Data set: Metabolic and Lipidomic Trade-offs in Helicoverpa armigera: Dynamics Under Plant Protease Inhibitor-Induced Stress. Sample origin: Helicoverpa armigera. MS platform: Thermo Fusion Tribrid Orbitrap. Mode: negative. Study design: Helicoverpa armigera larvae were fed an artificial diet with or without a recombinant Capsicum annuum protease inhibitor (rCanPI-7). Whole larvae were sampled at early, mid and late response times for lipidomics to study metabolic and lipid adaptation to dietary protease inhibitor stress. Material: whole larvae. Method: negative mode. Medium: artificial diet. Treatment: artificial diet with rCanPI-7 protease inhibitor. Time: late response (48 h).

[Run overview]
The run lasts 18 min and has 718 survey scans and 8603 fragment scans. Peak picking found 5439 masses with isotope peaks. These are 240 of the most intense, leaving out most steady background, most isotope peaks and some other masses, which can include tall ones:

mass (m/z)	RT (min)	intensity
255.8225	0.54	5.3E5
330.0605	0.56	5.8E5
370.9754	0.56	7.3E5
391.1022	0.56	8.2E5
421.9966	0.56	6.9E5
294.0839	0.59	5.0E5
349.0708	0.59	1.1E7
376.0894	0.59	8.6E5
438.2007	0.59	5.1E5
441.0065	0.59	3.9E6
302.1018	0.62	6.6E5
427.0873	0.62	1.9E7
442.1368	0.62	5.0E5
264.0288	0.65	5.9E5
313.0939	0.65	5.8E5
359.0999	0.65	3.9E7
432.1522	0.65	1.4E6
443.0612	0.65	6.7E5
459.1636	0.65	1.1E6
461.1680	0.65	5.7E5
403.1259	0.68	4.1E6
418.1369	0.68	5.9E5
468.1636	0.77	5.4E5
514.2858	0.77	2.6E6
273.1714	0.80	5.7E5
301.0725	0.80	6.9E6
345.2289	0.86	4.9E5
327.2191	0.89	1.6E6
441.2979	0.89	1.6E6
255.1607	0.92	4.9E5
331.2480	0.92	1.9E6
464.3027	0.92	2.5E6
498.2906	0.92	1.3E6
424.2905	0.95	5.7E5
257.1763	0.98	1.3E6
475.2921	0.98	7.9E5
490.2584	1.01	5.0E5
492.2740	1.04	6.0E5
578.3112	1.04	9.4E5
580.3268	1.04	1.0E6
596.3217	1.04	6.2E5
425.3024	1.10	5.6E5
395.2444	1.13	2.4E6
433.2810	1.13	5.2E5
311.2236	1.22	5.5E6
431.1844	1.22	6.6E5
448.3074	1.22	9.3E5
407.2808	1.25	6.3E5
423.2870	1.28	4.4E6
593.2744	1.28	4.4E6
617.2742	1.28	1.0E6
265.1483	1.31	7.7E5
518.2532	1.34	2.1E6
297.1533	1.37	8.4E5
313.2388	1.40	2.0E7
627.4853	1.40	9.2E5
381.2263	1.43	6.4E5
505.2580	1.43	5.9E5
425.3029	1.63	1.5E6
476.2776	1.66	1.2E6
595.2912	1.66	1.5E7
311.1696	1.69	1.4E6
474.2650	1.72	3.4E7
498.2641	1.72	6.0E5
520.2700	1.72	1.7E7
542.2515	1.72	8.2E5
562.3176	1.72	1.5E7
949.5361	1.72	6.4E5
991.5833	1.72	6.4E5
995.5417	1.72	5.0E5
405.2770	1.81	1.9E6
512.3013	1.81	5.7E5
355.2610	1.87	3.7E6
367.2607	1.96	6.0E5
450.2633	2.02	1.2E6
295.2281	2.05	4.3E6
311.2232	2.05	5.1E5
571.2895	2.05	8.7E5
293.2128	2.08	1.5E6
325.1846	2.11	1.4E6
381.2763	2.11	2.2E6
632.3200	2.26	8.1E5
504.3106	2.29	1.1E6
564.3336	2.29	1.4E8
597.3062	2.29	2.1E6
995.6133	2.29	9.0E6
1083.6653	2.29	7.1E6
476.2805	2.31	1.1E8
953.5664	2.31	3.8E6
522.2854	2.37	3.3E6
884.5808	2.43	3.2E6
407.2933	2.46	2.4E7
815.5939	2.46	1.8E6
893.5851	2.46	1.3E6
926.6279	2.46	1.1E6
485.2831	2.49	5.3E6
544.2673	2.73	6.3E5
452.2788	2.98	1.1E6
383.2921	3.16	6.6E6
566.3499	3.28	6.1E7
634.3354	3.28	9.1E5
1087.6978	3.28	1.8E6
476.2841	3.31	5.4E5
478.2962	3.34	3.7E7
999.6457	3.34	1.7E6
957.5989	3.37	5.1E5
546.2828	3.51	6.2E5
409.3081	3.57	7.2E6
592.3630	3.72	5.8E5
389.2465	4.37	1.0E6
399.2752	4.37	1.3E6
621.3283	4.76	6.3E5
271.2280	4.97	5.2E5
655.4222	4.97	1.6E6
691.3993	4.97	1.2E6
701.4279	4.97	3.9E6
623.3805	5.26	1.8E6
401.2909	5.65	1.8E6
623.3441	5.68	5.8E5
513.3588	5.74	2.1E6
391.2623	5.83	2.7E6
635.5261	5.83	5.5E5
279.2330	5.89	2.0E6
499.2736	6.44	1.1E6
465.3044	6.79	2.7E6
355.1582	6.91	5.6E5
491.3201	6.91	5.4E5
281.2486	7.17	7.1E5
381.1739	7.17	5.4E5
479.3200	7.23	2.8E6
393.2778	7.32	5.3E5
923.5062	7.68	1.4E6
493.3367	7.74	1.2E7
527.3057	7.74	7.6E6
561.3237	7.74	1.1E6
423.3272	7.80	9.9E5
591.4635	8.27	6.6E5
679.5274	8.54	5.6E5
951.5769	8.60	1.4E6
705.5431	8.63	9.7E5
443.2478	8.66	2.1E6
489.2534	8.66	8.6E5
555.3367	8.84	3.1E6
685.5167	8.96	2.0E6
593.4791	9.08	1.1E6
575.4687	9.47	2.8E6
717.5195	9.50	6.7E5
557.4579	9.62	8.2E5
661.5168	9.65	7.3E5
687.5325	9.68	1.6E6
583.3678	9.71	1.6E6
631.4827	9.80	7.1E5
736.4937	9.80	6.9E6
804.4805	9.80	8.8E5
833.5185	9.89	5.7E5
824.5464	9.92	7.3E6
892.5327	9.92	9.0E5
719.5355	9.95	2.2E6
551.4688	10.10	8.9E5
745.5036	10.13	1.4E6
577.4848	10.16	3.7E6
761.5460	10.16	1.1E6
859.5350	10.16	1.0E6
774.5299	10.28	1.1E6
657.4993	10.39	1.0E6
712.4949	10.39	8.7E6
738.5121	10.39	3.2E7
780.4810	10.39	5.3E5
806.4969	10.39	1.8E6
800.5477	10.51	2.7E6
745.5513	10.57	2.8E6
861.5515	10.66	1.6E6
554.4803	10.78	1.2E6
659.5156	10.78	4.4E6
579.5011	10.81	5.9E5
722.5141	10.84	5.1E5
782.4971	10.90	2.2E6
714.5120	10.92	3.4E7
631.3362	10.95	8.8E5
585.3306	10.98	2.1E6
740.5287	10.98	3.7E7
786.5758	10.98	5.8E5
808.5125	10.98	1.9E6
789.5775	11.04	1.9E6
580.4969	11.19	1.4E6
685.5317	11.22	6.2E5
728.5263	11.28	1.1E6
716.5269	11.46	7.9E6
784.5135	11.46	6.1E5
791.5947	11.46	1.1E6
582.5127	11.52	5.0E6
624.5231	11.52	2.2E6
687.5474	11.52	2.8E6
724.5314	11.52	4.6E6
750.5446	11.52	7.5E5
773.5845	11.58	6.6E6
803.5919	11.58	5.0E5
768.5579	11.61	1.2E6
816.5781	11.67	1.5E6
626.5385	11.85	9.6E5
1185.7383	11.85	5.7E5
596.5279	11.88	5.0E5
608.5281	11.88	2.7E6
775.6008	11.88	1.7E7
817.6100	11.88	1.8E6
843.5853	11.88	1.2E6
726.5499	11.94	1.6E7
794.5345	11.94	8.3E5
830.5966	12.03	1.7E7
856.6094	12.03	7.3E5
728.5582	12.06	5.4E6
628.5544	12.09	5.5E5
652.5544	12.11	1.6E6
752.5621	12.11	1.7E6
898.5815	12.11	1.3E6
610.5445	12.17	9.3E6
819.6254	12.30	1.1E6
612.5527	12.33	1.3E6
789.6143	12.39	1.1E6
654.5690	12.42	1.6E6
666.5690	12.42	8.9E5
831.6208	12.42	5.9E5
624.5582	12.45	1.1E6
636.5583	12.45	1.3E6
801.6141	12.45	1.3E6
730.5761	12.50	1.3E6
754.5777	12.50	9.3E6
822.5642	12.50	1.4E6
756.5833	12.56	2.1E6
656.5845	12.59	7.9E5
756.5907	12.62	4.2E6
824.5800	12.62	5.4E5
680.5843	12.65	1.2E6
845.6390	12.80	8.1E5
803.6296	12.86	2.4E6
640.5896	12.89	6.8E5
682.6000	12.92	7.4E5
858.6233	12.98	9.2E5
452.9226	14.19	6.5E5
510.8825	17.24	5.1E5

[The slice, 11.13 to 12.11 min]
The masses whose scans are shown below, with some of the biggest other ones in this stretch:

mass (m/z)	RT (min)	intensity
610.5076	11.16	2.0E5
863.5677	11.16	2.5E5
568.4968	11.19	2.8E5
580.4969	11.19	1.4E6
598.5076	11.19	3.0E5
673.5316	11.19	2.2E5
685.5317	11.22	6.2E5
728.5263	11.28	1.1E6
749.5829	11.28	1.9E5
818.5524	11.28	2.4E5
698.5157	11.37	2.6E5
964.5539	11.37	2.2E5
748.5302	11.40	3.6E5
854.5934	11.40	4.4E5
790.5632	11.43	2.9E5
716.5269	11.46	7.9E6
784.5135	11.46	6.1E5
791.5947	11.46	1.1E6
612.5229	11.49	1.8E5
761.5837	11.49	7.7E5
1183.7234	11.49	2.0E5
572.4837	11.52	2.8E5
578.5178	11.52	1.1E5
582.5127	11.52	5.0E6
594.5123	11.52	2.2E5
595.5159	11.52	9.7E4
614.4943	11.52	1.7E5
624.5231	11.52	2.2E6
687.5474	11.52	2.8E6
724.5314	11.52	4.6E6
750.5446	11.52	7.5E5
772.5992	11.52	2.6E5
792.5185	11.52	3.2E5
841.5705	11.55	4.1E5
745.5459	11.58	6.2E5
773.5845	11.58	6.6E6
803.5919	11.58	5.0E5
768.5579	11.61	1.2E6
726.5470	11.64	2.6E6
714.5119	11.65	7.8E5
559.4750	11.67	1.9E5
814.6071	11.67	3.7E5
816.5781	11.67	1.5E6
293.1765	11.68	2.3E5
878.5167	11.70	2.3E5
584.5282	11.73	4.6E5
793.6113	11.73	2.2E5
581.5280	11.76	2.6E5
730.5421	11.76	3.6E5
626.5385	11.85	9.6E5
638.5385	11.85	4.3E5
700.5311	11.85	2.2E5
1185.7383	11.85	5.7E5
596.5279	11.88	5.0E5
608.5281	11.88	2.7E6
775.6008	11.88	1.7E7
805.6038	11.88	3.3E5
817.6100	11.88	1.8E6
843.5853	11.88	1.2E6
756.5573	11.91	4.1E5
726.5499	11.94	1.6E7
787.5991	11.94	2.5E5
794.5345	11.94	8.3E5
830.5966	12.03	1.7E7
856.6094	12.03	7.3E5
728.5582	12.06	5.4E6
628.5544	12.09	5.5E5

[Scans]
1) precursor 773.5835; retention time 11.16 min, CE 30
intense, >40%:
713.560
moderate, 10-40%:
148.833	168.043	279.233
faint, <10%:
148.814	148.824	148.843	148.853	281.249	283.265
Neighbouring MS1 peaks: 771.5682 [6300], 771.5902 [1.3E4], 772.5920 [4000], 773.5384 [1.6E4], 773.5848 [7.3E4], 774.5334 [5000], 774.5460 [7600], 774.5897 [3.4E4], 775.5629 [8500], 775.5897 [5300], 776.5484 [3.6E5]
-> Fragments are those of a sphingomyelin. Mass fits SM 36:2;O2, C41H81N2O6P, as [M+HCOO]-.
Peak assignments:
- m/z 713.560 C40H78N2O6P-
- m/z 283.265 C18H35O2-
- m/z 281.249 C18H33O2-
- m/z 279.233 C18H31O2-
- m/z 168.043 C4H11NO4P-

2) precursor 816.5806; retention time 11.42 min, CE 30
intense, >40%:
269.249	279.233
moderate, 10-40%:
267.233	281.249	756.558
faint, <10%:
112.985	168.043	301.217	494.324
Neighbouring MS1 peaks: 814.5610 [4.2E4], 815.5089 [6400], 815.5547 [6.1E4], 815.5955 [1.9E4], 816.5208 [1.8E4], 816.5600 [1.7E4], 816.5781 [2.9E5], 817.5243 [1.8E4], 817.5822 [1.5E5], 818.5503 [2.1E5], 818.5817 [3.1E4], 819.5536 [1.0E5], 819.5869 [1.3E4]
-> Lipid: PC 17:0_18:2 (C43H82NO8P, [M+HCOO]-).
Peak assignments:
- m/z 756.558 C42H79NO8P-
- m/z 494.324 C24H49NO7P-
- m/z 301.217 C20H29O2-
- m/z 281.249 C18H33O2-
- m/z 279.233 C18H31O2-
- m/z 269.249 C17H33O2-
- m/z 267.233 C17H31O2-

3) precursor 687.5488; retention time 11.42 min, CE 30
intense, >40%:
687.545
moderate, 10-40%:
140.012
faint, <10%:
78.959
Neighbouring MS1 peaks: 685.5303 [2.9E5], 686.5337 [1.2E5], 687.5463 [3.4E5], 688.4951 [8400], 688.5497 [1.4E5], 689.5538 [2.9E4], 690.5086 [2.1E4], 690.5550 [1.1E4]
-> [M-H]- of PE-Cer 36:1;O2, C38H77N2O6P.
Peak assignments:
- m/z 687.545 C38H76N2O6P- precursor
- m/z 140.012 C2H7NO4P-
- m/z 78.959 O3P-

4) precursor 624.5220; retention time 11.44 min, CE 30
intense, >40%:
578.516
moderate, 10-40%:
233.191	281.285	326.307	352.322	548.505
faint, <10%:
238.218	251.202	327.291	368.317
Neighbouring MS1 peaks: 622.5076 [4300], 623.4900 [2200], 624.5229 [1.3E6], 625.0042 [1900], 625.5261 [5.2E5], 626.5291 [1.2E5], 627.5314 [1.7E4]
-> Composition C37H70NO6-; not identified further.
Peak assignments:
- m/z 578.516 C36H68NO4-
- m/z 548.505 C35H66NO3-
- m/z 368.317 C22H42NO3-
- m/z 352.322 C22H42NO2-
- m/z 327.291 C20H39O3-
- m/z 326.307 C20H40NO2-
- m/z 281.285 C19H37O-
- m/z 251.202 C16H27O2-
- m/z 238.218 C15H28NO-
- m/z 233.191 C16H25O-

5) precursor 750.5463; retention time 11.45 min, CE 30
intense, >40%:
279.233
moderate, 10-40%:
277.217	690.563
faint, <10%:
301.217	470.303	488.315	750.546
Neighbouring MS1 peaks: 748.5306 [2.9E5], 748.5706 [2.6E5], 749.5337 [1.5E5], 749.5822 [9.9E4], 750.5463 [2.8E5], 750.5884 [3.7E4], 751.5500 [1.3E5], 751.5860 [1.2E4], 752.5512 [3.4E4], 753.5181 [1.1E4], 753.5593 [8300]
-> Comes out with scan 3, and together they fit one molecule, C38H77N2O6P, as [M-H]- there and [M+NO3]- here. Going by this scan only: Best ion formula, uncertain: C43H77NO7P-. This ion alone may not settle the call.
Peak assignments:
- m/z 750.546 C43H77NO7P- precursor
- m/z 488.315 C25H47NO6P-
- m/z 301.217 C20H29O2-
- m/z 279.233 C18H31O2-
- m/z 277.217 C18H29O2-

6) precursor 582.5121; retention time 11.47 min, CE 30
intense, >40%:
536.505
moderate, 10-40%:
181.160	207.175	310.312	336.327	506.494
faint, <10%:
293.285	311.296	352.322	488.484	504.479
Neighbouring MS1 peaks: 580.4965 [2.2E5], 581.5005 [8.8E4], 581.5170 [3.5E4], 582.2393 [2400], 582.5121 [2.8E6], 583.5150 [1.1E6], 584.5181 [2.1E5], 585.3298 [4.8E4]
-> Composition C35H68NO5-; not identified further. Likely class: Sphingolipids.
Peak assignments:
- m/z 536.505 C34H66NO3-
- m/z 506.494 C33H64NO2-
- m/z 504.479 C33H62NO2-
- m/z 488.484 C33H62NO-
- m/z 352.322 C22H42NO2-
- m/z 336.327 C22H42NO-
- m/z 311.296 C20H39O2-
- m/z 310.312 C20H40NO-
- m/z 293.285 C20H37O-
- m/z 207.175 C14H23O-
- m/z 181.160 C12H21O-

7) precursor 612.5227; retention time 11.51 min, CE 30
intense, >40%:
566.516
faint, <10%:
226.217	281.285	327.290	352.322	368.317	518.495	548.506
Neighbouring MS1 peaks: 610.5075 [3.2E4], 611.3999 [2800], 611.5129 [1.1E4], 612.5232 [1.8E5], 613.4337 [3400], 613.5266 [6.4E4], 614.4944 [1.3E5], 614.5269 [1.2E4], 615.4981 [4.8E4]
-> Composition C36H70NO6-; not identified further. Likely class: Organooxygen compounds.
Peak assignments:
- m/z 566.516 C35H68NO4-
- m/z 518.495 C34H64NO2-
- m/z 352.322 C22H42NO2-
- m/z 226.217 C14H28NO-

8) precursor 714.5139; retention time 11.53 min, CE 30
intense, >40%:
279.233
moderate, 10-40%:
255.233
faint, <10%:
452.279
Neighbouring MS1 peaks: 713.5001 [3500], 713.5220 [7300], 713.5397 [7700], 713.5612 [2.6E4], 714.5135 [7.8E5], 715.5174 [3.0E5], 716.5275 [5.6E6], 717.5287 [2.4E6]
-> Likely formula C39H74NO8P ([M-H]-, ion C39H73NO8P-).
Peak assignments:
- m/z 452.279 C21H43NO7P-
- m/z 279.233 C18H31O2-
- m/z 255.233 C16H31O2-

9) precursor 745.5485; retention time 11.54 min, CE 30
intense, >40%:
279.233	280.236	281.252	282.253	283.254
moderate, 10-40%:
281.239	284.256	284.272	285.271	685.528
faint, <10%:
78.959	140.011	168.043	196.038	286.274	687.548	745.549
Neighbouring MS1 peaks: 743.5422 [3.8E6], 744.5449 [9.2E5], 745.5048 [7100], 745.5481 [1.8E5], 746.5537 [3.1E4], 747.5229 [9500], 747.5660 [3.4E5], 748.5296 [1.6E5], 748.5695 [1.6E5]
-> SM 34:2;O2, C39H77N2O6P, [M+HCOO]-; sphingomyelin by its class-specific fragments. Sum composition; the individual chains are not resolved.
Peak assignments:
- m/z 745.549 C40H78N2O8P- precursor
- m/z 685.528 C38H74N2O6P-
- m/z 279.233 C18H31O2-
- m/z 196.038 C5H11NO5P-
- m/z 168.043 C4H11NO4P-
- m/z 140.011 C2H7NO4P-

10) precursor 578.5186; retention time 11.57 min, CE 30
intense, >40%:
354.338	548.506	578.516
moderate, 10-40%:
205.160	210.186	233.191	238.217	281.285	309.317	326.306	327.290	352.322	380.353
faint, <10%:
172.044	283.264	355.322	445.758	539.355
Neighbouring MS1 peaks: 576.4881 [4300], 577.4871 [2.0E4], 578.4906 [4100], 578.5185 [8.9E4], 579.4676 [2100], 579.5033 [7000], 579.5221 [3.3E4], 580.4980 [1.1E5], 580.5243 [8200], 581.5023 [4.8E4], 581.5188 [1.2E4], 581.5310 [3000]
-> Appears at about the same time as scan 4, and together they fit one molecule, C36H69NO4, as [M+HCOO]- there and [M-H]- here. So this ion is probably C36H68NO4-.
Peak assignments:
- m/z 578.516 C36H68NO4- precursor
- m/z 548.506 C35H66NO3-
- m/z 380.353 C24H46NO2-
- m/z 355.322 C22H43O3-
- m/z 354.338 C22H44NO2-
- m/z 352.322 C22H42NO2-
- m/z 327.290 C20H39O3-
- m/z 326.306 C20H40NO2-
- m/z 309.317 C21H41O-
- m/z 283.264 C18H35O2-
- m/z 281.285 C19H37O-
- m/z 238.217 C15H28NO-
- m/z 233.191 C16H25O-
- m/z 210.186 C13H24NO-
- m/z 205.160 C14H21O-

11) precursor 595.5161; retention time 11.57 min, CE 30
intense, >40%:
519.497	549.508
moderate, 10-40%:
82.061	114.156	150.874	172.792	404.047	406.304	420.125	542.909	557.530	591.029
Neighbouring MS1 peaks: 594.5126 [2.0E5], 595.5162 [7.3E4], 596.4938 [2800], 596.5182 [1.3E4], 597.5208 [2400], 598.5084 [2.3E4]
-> Best ion formula, uncertain: C36H68NO5-. What was isolated is the M+1 isotope of that ion.

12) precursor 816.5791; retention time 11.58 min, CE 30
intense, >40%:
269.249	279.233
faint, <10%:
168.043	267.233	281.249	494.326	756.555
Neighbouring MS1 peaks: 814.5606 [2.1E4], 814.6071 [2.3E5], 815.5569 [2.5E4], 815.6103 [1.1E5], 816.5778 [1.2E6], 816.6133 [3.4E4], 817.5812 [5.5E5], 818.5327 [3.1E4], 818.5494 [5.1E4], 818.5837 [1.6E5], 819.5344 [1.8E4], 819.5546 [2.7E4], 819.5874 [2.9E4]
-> [M+HCOO]- of PC 17:0_18:2, C43H82NO8P (rule-based lipid annotation).
Peak assignments:
- m/z 756.555 C42H79NO8P-
- m/z 494.326 C24H49NO7P-
- m/z 281.249 C18H33O2-
- m/z 279.233 C18H31O2-
- m/z 269.249 C17H33O2-
- m/z 267.233 C17H31O2-

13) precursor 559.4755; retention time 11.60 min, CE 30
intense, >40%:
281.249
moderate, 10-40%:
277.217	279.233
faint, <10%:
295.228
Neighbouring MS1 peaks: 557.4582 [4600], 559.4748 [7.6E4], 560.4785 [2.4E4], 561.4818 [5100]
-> Composition C36H63O4-; not identified further. Likely class: Fatty Acyls.
Peak assignments:
- m/z 295.228 C18H31O3-
- m/z 281.249 C18H33O2-
- m/z 279.233 C18H31O2-
- m/z 277.217 C18H29O2-

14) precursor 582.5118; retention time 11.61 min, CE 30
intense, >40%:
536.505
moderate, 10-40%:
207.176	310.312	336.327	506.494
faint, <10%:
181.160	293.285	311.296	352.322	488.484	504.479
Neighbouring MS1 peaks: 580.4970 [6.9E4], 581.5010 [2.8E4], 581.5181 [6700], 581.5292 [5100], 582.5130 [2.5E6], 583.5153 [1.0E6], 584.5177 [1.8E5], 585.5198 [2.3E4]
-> Composition C35H68NO5-; not identified further. Likely class: Sphingolipids.
Peak assignments:
- m/z 536.505 C34H66NO3-
- m/z 506.494 C33H64NO2-
- m/z 504.479 C33H62NO2-
- m/z 488.484 C33H62NO-
- m/z 352.322 C22H42NO2-
- m/z 336.327 C22H42NO-
- m/z 311.296 C20H39O2-
- m/z 310.312 C20H40NO-
- m/z 293.285 C20H37O-
- m/z 207.176 C14H23O-
- m/z 181.160 C12H21O-

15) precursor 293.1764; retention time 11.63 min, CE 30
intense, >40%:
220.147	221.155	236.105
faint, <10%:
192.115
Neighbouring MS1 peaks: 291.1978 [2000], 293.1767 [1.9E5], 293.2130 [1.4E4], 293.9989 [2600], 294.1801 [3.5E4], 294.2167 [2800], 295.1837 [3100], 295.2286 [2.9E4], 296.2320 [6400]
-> Likely formula C17H26O4 ([M-H]-, ion C17H25O4-).
Peak assignments:
- m/z 236.105 C13H16O4-•
- m/z 221.155 C14H21O2-
- m/z 220.147 C14H20O2-•
Possible structures for C17H26O4 [M-H]- (probability):
- CC(C)(C)C1=CC(O)(CCC(=O)O)C=C(C(C)(C)C)C1=O (36%)
- CCOC(=O)C1=CC(O)(C(C)(C)C)C(=O)C(C(C)(C)C)=C1 (4%)
- (3,5-ditert-butyl-4-hydroxyphenyl) 3-hydroxypropanoate, CC(C)(C)c1cc(OC(=O)CCO)cc(C(C)(C)C)c1O (4%)
- not listed (56%)

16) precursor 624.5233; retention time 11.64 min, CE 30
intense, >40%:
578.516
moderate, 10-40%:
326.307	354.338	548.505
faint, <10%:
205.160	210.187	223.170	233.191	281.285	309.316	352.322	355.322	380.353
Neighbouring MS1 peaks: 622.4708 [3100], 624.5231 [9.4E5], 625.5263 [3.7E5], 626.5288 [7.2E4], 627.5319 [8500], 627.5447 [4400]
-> Composition C37H70NO6-; not identified further. Likely class: Fatty Acyls.
Peak assignments:
- m/z 578.516 C36H68NO4-
- m/z 548.505 C35H66NO3-
- m/z 380.353 C24H46NO2-
- m/z 355.322 C22H43O3-
- m/z 354.338 C22H44NO2-
- m/z 326.307 C20H40NO2-
- m/z 309.316 C21H41O-
- m/z 233.191 C16H25O-
- m/z 210.187 C13H24NO-
- m/z 205.160 C14H21O-

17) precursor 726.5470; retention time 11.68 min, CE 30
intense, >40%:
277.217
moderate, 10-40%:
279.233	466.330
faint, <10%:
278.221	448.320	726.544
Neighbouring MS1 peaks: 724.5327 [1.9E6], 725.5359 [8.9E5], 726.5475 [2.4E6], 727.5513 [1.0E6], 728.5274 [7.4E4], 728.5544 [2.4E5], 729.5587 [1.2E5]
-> Probably PE O-36:3, C41H78NO7P, as [M-H]-.
Peak assignments:
- m/z 726.544 C41H77NO7P- precursor
- m/z 466.330 C23H49NO6P-
- m/z 448.320 C23H47NO5P-
- m/z 279.233 C18H31O2-
- m/z 277.217 C18H29O2-

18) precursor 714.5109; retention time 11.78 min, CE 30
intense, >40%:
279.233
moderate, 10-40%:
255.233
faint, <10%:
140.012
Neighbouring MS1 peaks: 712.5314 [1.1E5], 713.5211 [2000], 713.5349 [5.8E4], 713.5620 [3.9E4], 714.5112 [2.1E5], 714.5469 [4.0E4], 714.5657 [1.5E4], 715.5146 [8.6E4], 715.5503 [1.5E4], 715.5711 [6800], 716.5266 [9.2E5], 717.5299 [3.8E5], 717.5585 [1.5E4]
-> Level 3: PE 16:0_18:2 | C39H74NO8P | [M-H]-.
Peak assignments:
- m/z 279.233 C18H31O2-
- m/z 255.233 C16H31O2-
- m/z 140.012 C2H7NO4P-

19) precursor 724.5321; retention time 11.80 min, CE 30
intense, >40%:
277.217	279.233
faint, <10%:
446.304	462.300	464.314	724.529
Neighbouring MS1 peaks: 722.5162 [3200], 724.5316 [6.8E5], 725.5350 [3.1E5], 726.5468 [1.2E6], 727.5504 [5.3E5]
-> [M-H]- of PE O-36:4, C41H76NO7P.
Peak assignments:
- m/z 724.529 C41H75NO7P- precursor
- m/z 464.314 C23H47NO6P-
- m/z 446.304 C23H45NO5P-
- m/z 279.233 C18H31O2-
- m/z 277.217 C18H29O2-

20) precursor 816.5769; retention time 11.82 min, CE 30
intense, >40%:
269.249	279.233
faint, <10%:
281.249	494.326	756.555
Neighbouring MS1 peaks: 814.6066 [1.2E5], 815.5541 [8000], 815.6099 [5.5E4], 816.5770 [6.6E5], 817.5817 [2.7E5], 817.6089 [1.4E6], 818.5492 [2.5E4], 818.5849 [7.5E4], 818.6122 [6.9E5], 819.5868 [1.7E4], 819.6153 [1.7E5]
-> Level 3: PC 17:0_18:2 | C43H82NO8P | [M+HCOO]-.
Peak assignments:
- m/z 756.555 C42H79NO8P-
- m/z 494.326 C24H49NO7P-
- m/z 279.233 C18H31O2-
- m/z 269.249 C17H33O2-

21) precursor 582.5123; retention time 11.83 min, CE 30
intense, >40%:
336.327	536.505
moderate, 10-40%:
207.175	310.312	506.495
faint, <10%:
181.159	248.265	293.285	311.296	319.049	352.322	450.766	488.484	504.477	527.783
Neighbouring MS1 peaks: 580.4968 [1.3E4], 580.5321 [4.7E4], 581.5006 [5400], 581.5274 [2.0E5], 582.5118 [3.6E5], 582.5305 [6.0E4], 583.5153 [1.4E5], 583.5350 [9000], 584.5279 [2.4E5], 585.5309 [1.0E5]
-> Composition C35H68NO5-; not identified further. Likely class: Sphingolipids.
Peak assignments:
- m/z 536.505 C34H66NO3-
- m/z 506.495 C33H64NO2-
- m/z 504.477 C33H62NO2-
- m/z 352.322 C22H42NO2-
- m/z 336.327 C22H42NO-
- m/z 311.296 C20H39O2-
- m/z 310.312 C20H40NO-
- m/z 293.285 C20H37O-
- m/z 207.175 C14H23O-
- m/z 181.159 C12H21O-

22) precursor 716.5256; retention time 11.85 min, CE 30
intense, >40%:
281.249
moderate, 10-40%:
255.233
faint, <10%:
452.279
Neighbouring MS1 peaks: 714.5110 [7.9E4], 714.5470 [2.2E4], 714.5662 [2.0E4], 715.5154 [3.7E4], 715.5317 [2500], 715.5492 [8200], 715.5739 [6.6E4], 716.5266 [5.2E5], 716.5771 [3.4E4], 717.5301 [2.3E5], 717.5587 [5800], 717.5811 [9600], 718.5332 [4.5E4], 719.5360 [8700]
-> Lipid: PE 16:0_18:1 (C39H76NO8P, [M-H]-). Double-bond positions are not determined.
Peak assignments:
- m/z 281.249 C18H33O2-
- m/z 255.233 C16H31O2-

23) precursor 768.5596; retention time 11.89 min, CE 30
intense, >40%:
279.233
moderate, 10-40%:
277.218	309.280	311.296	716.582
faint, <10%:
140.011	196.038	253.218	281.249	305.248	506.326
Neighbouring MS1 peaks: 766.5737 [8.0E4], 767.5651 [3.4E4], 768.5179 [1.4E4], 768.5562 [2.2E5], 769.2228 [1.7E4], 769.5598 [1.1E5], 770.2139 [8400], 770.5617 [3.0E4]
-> phosphatidylethanolamine; PE 38:3; C43H80NO8P; [M-H]-. Sum composition; the individual chains are not resolved.
Peak assignments:
- m/z 506.326 C25H49NO7P-
- m/z 311.296 C20H39O2-
- m/z 309.280 C20H37O2-
- m/z 281.249 C18H33O2-
- m/z 279.233 C18H31O2-
- m/z 277.218 C18H29O2-
- m/z 253.218 C16H29O2-
- m/z 140.011 C2H7NO4P-

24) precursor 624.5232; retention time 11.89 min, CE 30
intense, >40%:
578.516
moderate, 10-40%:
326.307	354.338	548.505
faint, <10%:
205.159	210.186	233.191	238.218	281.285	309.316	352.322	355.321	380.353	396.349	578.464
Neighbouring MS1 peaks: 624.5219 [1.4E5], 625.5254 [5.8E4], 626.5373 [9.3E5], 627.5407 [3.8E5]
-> Composition C37H70NO6-; not identified further. Likely class: Fatty Acyls.
Peak assignments:
- m/z 578.516 C36H68NO4-
- m/z 548.505 C35H66NO3-
- m/z 380.353 C24H46NO2-
- m/z 354.338 C22H44NO2-
- m/z 352.322 C22H42NO2-
- m/z 326.307 C20H40NO2-
- m/z 309.316 C21H41O-
- m/z 233.191 C16H25O-
- m/z 205.159 C14H21O-

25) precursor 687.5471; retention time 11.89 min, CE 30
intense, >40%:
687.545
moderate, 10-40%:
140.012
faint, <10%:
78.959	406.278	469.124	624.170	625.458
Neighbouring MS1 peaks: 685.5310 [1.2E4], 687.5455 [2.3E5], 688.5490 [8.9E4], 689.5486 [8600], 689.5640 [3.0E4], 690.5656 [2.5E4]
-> Likely formula C38H77N2O6P ([M-H]-, ion C38H76N2O6P-). Likely class: Organic phosphoric acids and derivatives.
Peak assignments:
- m/z 687.545 C38H76N2O6P- precursor
- m/z 140.012 C2H7NO4P-
- m/z 78.959 O3P-

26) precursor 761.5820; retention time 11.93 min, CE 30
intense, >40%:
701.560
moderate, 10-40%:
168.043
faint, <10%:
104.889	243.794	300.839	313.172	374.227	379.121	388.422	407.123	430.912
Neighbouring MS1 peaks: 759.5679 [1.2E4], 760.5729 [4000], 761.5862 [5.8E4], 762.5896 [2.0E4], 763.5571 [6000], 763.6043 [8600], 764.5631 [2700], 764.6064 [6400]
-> [M+HCOO]- of SM 35:1;O2, C40H81N2O6P (rule-based lipid annotation).
Peak assignments:
- m/z 701.560 C39H78N2O6P-
- m/z 168.043 C4H11NO4P-

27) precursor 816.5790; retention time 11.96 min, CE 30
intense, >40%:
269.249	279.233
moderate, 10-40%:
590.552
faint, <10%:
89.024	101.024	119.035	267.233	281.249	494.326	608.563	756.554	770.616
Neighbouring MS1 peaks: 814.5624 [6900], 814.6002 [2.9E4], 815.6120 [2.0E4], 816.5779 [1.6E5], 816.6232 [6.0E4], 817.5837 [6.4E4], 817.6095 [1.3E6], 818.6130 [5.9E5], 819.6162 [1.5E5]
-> PC 17:0_18:2, C43H82NO8P, [M+HCOO]-; phosphatidylcholine by its class-specific fragments.
Peak assignments:
- m/z 756.554 C42H79NO8P-
- m/z 608.563 C38H74NO4-
- m/z 590.552 C38H72NO3-
- m/z 494.326 C24H49NO7P-
- m/z 281.249 C18H33O2-
- m/z 279.233 C18H31O2-
- m/z 269.249 C17H33O2-
- m/z 267.233 C17H31O2-
- m/z 89.024 C3H5O3-

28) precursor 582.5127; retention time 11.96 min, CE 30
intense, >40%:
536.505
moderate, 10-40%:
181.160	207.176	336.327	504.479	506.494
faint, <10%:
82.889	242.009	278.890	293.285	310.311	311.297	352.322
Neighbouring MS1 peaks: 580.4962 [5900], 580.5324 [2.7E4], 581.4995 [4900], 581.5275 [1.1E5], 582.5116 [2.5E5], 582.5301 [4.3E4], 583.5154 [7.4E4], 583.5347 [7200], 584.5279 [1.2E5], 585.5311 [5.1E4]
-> Composition C35H68NO5-; not identified further. Likely class: Sphingolipids.
Peak assignments:
- m/z 536.505 C34H66NO3-
- m/z 506.494 C33H64NO2-
- m/z 504.479 C33H62NO2-
- m/z 352.322 C22H42NO2-
- m/z 336.327 C22H42NO-
- m/z 311.297 C20H39O2-
- m/z 310.311 C20H40NO-
- m/z 293.285 C20H37O-
- m/z 207.176 C14H23O-
- m/z 181.160 C12H21O-

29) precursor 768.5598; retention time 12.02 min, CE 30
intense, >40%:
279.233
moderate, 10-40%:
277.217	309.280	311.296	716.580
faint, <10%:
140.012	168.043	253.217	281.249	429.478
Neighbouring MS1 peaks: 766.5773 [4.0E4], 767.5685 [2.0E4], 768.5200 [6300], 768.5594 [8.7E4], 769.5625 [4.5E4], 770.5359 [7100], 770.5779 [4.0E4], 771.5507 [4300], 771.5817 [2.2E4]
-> Level 3: PE 38:3 | C43H80NO8P | [M-H]-. Only the total of carbons and double bonds is known.
Peak assignments:
- m/z 311.296 C20H39O2-
- m/z 309.280 C20H37O2-
- m/z 281.249 C18H33O2-
- m/z 279.233 C18H31O2-
- m/z 277.217 C18H29O2-
- m/z 253.217 C16H29O2-
- m/z 168.043 C4H11NO4P-
- m/z 140.012 C2H7NO4P-

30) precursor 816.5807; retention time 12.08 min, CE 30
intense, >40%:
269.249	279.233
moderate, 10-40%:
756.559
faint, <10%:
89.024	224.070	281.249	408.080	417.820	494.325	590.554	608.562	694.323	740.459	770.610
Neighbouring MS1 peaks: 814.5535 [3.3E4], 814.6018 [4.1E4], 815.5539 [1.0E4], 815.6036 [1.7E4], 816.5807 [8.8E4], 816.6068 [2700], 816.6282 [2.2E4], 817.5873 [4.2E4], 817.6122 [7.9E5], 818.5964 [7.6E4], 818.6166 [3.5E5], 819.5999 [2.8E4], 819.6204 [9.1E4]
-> Lipid: PC 17:0_18:2 (C43H82NO8P, [M+HCOO]-).
Peak assignments:
- m/z 756.559 C42H79NO8P-
- m/z 590.554 C38H72NO3-
- m/z 494.325 C24H49NO7P-
- m/z 281.249 C18H33O2-
- m/z 279.233 C18H31O2-
- m/z 269.249 C17H33O2-
- m/z 224.070 C7H15NO5P-

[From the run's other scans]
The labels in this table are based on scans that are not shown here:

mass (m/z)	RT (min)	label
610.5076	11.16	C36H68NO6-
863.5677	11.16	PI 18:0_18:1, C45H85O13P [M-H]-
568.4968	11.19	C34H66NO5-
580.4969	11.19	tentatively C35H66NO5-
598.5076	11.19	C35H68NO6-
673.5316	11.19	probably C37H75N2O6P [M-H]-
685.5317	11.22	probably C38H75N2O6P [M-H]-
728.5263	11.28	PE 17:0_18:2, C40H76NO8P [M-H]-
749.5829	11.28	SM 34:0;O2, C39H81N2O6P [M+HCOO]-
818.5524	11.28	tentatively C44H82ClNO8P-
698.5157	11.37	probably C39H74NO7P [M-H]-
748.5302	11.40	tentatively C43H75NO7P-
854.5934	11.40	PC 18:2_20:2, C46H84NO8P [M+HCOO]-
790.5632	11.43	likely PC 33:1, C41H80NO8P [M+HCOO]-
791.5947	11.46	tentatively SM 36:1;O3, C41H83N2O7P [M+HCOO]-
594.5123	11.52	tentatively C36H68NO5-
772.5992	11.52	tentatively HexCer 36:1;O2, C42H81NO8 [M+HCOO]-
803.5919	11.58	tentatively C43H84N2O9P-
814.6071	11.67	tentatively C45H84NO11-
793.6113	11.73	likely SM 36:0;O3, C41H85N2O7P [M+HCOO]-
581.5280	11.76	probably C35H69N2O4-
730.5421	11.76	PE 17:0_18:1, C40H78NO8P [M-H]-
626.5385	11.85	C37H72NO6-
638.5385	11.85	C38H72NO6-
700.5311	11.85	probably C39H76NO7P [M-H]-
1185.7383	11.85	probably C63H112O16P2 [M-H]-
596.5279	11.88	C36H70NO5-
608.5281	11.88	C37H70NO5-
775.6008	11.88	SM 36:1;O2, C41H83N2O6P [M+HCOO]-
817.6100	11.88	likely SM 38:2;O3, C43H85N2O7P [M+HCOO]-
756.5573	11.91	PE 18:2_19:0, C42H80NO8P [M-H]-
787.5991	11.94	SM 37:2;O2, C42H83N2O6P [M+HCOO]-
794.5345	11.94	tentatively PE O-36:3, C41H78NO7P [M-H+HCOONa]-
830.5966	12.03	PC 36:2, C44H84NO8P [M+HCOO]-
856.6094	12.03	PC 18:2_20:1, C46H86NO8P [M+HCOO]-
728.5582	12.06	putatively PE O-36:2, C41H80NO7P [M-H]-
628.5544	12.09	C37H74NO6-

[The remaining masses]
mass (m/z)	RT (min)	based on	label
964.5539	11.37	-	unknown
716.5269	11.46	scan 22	PE 16:0_18:1, C39H76NO8P [M-H]-
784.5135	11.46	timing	probably [M-H+HCOONa]- of the molecule that gives 716.5269 (PE 16:0_18:1)
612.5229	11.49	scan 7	C36H70NO6-
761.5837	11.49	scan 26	SM 35:1;O2, C40H81N2O6P [M+HCOO]-
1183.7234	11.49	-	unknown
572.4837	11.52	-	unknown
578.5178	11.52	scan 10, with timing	probably [M-H]- of the molecule that gives 624.5231 (C36H69NO4)
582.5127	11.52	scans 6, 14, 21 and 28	C35H68NO5-
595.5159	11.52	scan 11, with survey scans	probably an isotope peak of 594.5123
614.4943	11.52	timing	probably [M+Cl]- of the molecule that gives 624.5231 (C36H69NO4)
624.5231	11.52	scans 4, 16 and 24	C37H70NO6-, which with 578.5178 and 614.4943 fits [M+HCOO]- of C36H69NO4
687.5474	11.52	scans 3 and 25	PE-Cer 36:1;O2, C38H77N2O6P [M-H]-
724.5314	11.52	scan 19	PE O-36:4, C41H76NO7P [M-H]-
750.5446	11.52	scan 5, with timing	tentatively C43H77NO7P-, though it may just be [M+NO3]- of the molecule that gives 687.5474 (PE-Cer 36:1;O2)
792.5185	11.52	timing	probably [M-H+HCOONa]- of the molecule that gives 724.5314 (PE O-36:4)
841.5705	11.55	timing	probably [M+HCOO+HCOONa]- of the molecule that gives 773.5845 (SM 36:2;O2)
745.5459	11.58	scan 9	SM 34:2;O2, C39H77N2O6P [M+HCOO]-
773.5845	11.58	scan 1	SM 36:2;O2, C41H81N2O6P [M+HCOO]-
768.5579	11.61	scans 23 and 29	PE 38:3, C43H80NO8P [M-H]-
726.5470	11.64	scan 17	likely PE O-36:3, C41H78NO7P [M-H]-
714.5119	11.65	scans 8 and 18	PE 16:0_18:2, C39H74NO8P [M-H]-
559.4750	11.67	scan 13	C36H63O4-
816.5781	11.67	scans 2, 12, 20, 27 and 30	PC 17:0_18:2, C43H82NO8P [M+HCOO]-
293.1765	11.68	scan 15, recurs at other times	probably C17H26O4 [M-H]- (perhaps background, or a peak's tail)
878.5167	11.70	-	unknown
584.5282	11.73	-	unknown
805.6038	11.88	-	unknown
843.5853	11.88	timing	probably [M+HCOO+HCOONa]- of the molecule that gives 775.6008 (SM 36:1;O2)
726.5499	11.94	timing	probably [M-H]- of the molecule that gives 794.5345 (tentatively PE O-36:3)

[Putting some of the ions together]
- At 11.46 min, 2 masses probably come from one molecule, PE 16:0_18:1 (C39H76NO8P): 716.5269 [M-H]- and 784.5135 [M-H+HCOONa]-.
- At 11.52 min, 2 masses probably come from one molecule, PE O-36:4 (C41H76NO7P): 724.5314 [M-H]- and 792.5185 [M-H+HCOONa]-.
- At 11.52 min, 3 masses probably come from one molecule, C36H69NO4: 624.5231 [M+HCOO]-, 578.5178 [M-H]- and 614.4943 [M+Cl]-.
- At 11.58 min, 2 masses probably come from one molecule, SM 36:2;O2 (C41H81N2O6P): 773.5845 [M+HCOO]- and 841.5705 [M+HCOO+HCOONa]-.
- At 11.88 min, 2 masses probably come from one molecule, SM 36:1;O2 (C41H83N2O6P): 775.6008 [M+HCOO]- and 843.5853 [M+HCOO+HCOONa]-.
- At 11.94 min, 2 masses probably come from one molecule, tentatively PE O-36:3 (C41H78NO7P): 794.5345 [M-H+HCOONa]- and 726.5499 [M-H]-.